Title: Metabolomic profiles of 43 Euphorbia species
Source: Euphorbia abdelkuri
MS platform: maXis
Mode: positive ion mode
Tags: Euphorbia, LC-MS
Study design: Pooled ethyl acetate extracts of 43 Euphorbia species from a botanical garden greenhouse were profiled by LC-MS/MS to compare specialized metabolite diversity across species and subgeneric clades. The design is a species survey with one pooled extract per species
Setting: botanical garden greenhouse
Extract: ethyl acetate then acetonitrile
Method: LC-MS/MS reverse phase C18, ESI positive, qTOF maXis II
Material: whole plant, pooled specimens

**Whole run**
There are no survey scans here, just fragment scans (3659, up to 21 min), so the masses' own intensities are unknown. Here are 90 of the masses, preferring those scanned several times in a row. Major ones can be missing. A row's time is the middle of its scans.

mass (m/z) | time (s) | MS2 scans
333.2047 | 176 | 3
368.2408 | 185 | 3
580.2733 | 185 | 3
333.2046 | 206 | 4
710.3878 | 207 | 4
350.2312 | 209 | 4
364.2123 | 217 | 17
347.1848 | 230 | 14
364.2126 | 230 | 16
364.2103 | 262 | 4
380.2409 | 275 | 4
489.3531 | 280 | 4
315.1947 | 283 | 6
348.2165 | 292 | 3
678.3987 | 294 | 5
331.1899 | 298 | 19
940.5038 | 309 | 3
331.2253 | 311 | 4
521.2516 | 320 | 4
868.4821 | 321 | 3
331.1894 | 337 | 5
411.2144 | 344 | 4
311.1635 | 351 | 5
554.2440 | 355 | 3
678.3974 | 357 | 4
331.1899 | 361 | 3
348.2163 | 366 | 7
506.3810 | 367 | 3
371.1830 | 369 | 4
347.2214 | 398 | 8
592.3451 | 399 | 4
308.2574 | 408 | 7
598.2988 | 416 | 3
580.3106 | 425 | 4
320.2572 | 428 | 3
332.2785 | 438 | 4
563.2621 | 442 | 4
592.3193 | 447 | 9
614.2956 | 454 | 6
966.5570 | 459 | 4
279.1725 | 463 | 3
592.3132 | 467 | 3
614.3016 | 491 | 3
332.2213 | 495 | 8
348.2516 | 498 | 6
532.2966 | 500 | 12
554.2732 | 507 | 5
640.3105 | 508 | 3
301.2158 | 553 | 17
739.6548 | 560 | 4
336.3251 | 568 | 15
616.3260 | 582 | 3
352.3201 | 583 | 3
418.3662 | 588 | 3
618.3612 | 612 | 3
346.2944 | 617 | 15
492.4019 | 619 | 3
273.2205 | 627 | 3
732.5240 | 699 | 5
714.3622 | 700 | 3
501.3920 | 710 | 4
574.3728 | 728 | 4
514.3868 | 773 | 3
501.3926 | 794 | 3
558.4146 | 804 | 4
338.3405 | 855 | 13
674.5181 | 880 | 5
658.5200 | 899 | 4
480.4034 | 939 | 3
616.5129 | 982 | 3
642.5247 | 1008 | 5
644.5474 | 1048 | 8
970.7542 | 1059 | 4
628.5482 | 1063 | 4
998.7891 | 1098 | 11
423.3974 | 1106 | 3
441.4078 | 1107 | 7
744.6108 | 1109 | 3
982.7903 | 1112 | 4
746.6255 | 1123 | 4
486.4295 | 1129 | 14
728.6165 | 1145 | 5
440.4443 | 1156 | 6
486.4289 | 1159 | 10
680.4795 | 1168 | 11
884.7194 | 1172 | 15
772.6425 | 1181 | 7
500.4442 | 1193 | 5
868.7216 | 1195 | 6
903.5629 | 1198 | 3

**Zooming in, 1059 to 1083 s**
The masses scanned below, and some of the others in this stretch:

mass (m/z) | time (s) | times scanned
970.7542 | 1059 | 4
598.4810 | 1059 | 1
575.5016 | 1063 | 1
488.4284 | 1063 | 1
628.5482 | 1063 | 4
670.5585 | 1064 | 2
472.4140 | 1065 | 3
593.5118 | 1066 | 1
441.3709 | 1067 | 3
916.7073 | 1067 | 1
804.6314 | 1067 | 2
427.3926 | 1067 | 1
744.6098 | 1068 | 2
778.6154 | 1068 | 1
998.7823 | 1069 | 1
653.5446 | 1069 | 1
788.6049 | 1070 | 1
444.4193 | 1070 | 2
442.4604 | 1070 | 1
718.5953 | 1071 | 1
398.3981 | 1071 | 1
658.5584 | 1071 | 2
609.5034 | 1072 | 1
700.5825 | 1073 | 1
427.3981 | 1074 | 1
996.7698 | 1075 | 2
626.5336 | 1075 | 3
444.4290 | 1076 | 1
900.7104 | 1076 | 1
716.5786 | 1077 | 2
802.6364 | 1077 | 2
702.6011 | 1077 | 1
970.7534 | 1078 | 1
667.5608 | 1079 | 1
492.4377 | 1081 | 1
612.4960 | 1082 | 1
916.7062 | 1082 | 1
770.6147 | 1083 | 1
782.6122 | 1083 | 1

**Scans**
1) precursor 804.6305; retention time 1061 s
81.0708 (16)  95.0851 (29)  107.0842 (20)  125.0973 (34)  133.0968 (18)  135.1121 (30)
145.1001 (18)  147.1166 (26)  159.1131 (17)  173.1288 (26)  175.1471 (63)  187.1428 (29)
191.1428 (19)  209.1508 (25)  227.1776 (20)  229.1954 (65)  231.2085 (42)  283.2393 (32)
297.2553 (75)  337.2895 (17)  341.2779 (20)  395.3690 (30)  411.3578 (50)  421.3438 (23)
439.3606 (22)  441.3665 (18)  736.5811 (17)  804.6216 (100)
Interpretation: By mass alone: 147.1166 C11H15+, 145.1001 C11H13+, 135.1121 C5H15N2O2+, 107.0842 C8H11+, 95.0851 C7H11+. Formula: undetermined. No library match.

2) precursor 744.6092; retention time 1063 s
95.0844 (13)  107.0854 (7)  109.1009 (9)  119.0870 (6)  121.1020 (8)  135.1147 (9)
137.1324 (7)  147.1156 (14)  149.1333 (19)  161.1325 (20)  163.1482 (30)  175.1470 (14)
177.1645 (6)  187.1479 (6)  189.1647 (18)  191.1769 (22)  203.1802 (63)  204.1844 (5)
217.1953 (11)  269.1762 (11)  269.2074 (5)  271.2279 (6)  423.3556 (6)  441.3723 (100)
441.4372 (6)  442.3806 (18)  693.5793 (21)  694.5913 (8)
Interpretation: By mass alone: 147.1156 C11H15+, 109.1009 C8H13+, 107.0854 C8H11+, 95.0844 C7H11+. Formula: undetermined. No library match.

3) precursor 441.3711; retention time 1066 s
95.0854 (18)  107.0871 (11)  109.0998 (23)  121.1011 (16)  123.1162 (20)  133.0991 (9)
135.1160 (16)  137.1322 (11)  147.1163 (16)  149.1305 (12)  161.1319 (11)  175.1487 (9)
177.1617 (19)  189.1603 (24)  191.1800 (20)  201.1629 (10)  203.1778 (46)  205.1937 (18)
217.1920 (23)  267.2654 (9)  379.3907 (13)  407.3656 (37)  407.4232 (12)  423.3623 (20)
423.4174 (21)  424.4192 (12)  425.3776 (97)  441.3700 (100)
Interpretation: Ion formula C30H49O2+; adduct and structure open. A better scan would help confirm this.

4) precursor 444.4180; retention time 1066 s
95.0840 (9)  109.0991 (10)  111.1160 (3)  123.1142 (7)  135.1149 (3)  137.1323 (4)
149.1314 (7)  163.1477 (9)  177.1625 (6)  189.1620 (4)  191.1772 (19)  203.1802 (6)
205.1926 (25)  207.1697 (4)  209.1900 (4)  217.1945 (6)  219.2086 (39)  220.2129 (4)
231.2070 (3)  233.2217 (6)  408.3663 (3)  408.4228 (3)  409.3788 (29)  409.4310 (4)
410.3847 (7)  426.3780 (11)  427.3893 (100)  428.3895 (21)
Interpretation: C30H54NO+; most likely C30H50O as [M+NH4]+. No structure assigned. Estimated probability 0.73.
Peak formulas, by exact mass:
  m/z 95.0840 C7H11+
  m/z 163.1477 C12H19+
  m/z 177.1625 C13H21+
  m/z 217.1945 C16H25+
  m/z 219.2086 C16H27+
  m/z 409.3788 C30H49+ (loss of H2O + NH3)
  m/z 427.3893 C30H51O+ (loss of NH3)
Possible structures for C30H50O [M+NH4]+ (probability):
  beta-amyrin, CC1(C)CCC2(C)CCC3(C)C(=CCC4C5(C)CCC(O)C(C)(C)C5CCC43C)C2C1: 0.14
  CC(C)C1=C2CCC3(C)C(CCC4C5(C)CCC(O)C(C)(C)C5CCC43C)C2(C)CC1: 0.04
  other: 0.82

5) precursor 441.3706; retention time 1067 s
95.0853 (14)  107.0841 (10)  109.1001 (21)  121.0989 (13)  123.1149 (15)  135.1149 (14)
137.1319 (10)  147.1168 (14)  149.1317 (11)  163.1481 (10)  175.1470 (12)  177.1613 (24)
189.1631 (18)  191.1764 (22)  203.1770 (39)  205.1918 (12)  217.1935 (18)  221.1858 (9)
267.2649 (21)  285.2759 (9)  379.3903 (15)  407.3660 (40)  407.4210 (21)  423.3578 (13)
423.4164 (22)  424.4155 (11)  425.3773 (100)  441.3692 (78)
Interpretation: Ion formula C30H49O2+; adduct and structure open. A better scan would help confirm this.

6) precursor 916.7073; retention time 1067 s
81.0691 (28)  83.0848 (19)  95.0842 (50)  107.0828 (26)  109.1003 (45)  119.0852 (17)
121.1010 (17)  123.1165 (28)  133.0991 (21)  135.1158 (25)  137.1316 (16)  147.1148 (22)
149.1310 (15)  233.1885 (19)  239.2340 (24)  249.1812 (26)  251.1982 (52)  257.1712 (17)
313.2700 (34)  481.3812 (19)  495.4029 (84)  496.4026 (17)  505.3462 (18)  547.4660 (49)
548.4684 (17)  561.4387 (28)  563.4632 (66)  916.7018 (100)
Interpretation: By mass alone: 137.1316 C10H17+, 135.1158 C10H15+, 123.1165 C9H15+, 119.0852 C9H11+, 109.1003 C8H13+, 95.0842 C7H11+, 83.0848 C6H11+, 81.0691 C6H9+. Formula: undetermined. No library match.

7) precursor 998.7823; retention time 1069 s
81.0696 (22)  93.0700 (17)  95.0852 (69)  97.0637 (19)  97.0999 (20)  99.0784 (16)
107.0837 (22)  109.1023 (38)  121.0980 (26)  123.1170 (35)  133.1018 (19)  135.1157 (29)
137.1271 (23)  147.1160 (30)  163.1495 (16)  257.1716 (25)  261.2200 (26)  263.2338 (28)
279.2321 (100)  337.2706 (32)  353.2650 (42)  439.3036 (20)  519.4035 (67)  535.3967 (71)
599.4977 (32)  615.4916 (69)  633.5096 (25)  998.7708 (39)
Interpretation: By mass alone: 147.1160 C11H15+, 135.1157 C10H15+, 97.0999 C7H13+, 95.0852 C7H11+, 93.0700 C7H9+, 81.0696 C6H9+. Formula: undetermined. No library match.

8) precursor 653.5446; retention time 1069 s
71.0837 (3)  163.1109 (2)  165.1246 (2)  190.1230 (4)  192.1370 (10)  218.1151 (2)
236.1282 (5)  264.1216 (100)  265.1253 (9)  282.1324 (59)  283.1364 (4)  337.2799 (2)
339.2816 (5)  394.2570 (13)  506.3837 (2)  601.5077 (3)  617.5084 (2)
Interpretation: Formula: undetermined. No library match.

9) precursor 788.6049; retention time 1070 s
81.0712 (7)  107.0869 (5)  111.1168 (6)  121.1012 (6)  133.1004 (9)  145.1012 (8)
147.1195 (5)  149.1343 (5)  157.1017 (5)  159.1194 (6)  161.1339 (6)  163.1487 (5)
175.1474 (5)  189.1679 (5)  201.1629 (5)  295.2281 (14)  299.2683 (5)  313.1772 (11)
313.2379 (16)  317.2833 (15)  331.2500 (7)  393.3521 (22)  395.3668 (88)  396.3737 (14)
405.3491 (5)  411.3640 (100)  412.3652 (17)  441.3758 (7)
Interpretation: By mass alone: 133.1004 C10H13+, 111.1168 C8H15+. Formula: undetermined. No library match.

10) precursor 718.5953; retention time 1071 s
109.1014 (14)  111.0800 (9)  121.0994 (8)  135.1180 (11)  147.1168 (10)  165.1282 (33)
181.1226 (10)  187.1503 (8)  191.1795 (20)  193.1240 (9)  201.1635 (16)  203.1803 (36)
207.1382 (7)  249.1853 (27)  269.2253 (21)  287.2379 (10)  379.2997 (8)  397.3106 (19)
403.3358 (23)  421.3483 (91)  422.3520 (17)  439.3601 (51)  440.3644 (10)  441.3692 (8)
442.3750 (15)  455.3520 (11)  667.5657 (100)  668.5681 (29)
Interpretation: By mass alone: 111.0800 C7H11O+. Formula: undetermined. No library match.

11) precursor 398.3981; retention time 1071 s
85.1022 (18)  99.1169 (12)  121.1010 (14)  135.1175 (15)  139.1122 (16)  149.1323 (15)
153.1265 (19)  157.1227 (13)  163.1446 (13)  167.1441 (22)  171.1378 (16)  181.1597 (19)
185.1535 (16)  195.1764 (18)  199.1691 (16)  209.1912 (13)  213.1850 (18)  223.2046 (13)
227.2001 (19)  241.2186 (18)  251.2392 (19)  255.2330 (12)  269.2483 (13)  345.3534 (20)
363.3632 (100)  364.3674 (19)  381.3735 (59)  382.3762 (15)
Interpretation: By mass alone: 153.1265 C10H17O+, 99.1169 C7H15+. Formula: undetermined. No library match.

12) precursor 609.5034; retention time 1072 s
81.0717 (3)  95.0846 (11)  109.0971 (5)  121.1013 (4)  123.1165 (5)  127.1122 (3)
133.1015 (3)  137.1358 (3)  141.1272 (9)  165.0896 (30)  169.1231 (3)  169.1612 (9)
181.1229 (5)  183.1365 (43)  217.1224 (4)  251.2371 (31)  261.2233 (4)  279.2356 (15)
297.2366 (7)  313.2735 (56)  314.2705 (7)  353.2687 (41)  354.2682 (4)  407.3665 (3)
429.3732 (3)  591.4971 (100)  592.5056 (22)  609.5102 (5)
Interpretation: By mass alone: 141.1272 C9H17O+, 123.1165 C9H15+, 95.0846 C7H11+. Formula: undetermined. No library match.

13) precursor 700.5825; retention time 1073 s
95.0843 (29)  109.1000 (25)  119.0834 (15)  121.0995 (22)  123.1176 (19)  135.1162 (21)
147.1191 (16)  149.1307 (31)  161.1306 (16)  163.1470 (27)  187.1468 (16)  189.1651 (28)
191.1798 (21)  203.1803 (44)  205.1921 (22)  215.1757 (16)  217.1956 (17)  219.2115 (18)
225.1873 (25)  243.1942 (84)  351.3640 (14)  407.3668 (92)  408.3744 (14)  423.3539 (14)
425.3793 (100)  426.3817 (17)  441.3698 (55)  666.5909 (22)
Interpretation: Ion formula probably C44H78NO5+.

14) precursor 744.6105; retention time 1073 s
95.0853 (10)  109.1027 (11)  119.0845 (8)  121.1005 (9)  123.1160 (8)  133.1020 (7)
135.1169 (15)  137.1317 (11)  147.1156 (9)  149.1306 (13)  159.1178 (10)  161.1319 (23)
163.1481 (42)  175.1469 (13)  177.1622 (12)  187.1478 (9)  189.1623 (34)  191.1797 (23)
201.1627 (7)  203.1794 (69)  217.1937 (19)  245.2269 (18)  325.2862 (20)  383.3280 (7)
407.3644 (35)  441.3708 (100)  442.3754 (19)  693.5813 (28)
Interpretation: C46H82NO6+; most likely C46H78O6 as [M+NH4]+. No structure assigned. Estimated probability 0.87.
Peak formulas, by exact mass:
  m/z 95.0853 C7H11+
  m/z 119.0845 C9H11+
  m/z 123.1160 C9H15+
  m/z 137.1317 C10H17+
  m/z 147.1156 C11H15+
  m/z 161.1319 C12H17+
  m/z 175.1469 C13H19+
  m/z 177.1622 C13H21+
  m/z 187.1478 C14H19+
  m/z 189.1623 C14H21+
  m/z 201.1627 C15H21+
  m/z 217.1937 C16H25+
  m/z 325.2862 C24H37+
  m/z 383.3280 C27H43O+
  m/z 407.3644 C30H47+
  m/z 441.3708 C30H49O2+

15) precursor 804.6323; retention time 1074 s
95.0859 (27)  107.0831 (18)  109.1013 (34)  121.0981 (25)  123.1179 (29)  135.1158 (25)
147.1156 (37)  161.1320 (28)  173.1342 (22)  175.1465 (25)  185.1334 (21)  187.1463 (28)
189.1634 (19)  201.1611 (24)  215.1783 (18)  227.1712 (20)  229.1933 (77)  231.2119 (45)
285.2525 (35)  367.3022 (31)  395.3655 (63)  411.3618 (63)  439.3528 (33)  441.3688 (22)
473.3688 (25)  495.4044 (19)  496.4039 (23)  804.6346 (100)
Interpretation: By mass alone: 161.1320 C12H17+, 147.1156 C11H15+, 135.1158 C10H15+. Formula: undetermined. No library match.

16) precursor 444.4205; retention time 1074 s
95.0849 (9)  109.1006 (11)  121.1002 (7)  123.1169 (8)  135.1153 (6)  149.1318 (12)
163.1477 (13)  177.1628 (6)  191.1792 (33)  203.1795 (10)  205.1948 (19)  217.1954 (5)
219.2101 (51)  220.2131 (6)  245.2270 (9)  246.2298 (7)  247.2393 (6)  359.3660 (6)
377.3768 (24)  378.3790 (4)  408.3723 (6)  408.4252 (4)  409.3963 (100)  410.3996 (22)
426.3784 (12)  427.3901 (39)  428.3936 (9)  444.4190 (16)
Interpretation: By mass alone: 163.1477 C12H19+, 135.1153 C10H15+, 109.1006 C8H13+, 95.0849 C7H11+. Formula: undetermined. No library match.

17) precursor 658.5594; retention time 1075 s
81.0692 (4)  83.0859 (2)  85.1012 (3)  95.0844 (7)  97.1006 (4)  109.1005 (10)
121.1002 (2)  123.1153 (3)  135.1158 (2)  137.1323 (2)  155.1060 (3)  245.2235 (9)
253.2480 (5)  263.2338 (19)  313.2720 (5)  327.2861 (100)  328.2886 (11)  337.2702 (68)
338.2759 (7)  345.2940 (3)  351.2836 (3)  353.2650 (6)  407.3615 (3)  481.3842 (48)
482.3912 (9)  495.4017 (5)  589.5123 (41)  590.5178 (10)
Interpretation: Ion formula probably C38H76NO7+.
Peak formulas, by exact mass:
  m/z 95.0844 C7H11+
  m/z 109.1005 C8H13+
  m/z 313.2720 C19H37O3+
  m/z 327.2861 C20H39O3+
  m/z 337.2702 C21H37O3+
  m/z 353.2650 C21H37O4+

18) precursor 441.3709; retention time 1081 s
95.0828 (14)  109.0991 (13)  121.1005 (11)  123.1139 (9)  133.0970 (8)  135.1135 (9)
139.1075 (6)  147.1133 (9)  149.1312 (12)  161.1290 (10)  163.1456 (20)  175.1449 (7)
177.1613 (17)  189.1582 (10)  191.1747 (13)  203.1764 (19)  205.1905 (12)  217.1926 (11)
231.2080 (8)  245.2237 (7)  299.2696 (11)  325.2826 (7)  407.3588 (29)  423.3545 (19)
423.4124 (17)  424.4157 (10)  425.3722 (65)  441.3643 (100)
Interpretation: Formula: undetermined. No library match.

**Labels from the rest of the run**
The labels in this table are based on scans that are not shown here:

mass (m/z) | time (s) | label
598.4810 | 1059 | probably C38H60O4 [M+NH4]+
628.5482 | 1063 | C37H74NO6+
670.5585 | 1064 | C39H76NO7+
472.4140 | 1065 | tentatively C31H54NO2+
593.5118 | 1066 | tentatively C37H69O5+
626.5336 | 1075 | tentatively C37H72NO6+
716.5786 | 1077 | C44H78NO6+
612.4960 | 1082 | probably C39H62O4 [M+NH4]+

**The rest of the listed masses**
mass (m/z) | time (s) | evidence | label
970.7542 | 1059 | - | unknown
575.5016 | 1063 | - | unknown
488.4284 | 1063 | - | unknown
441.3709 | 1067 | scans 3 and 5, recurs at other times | probably C30H49O2+ (perhaps background, or a peak's tail)
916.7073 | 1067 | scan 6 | unknown
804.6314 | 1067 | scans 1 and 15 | unknown
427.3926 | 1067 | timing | probably [M+H]+ of the molecule that gives 444.4193 (C30H50O)
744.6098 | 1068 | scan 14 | probably C46H78O6 [M+NH4]+
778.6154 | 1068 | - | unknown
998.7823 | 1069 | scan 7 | unknown
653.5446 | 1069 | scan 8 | unknown
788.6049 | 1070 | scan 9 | unknown
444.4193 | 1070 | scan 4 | probably C30H50O [M+NH4]+
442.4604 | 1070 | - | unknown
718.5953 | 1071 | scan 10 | unknown
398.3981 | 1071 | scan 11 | unknown
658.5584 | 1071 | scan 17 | tentatively C38H76NO7+
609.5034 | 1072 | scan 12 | unknown
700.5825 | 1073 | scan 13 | tentatively C44H78NO5+
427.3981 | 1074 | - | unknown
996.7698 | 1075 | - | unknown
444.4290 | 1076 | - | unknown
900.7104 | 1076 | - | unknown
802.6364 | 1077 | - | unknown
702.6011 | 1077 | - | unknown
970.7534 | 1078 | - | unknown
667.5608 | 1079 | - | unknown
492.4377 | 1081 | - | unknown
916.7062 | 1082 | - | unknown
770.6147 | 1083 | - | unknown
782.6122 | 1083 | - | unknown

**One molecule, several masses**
- At 1070 s, 2 masses probably come from one molecule, C30H50O: 444.4193 [M+NH4]+ and 427.3926 [M+H]+.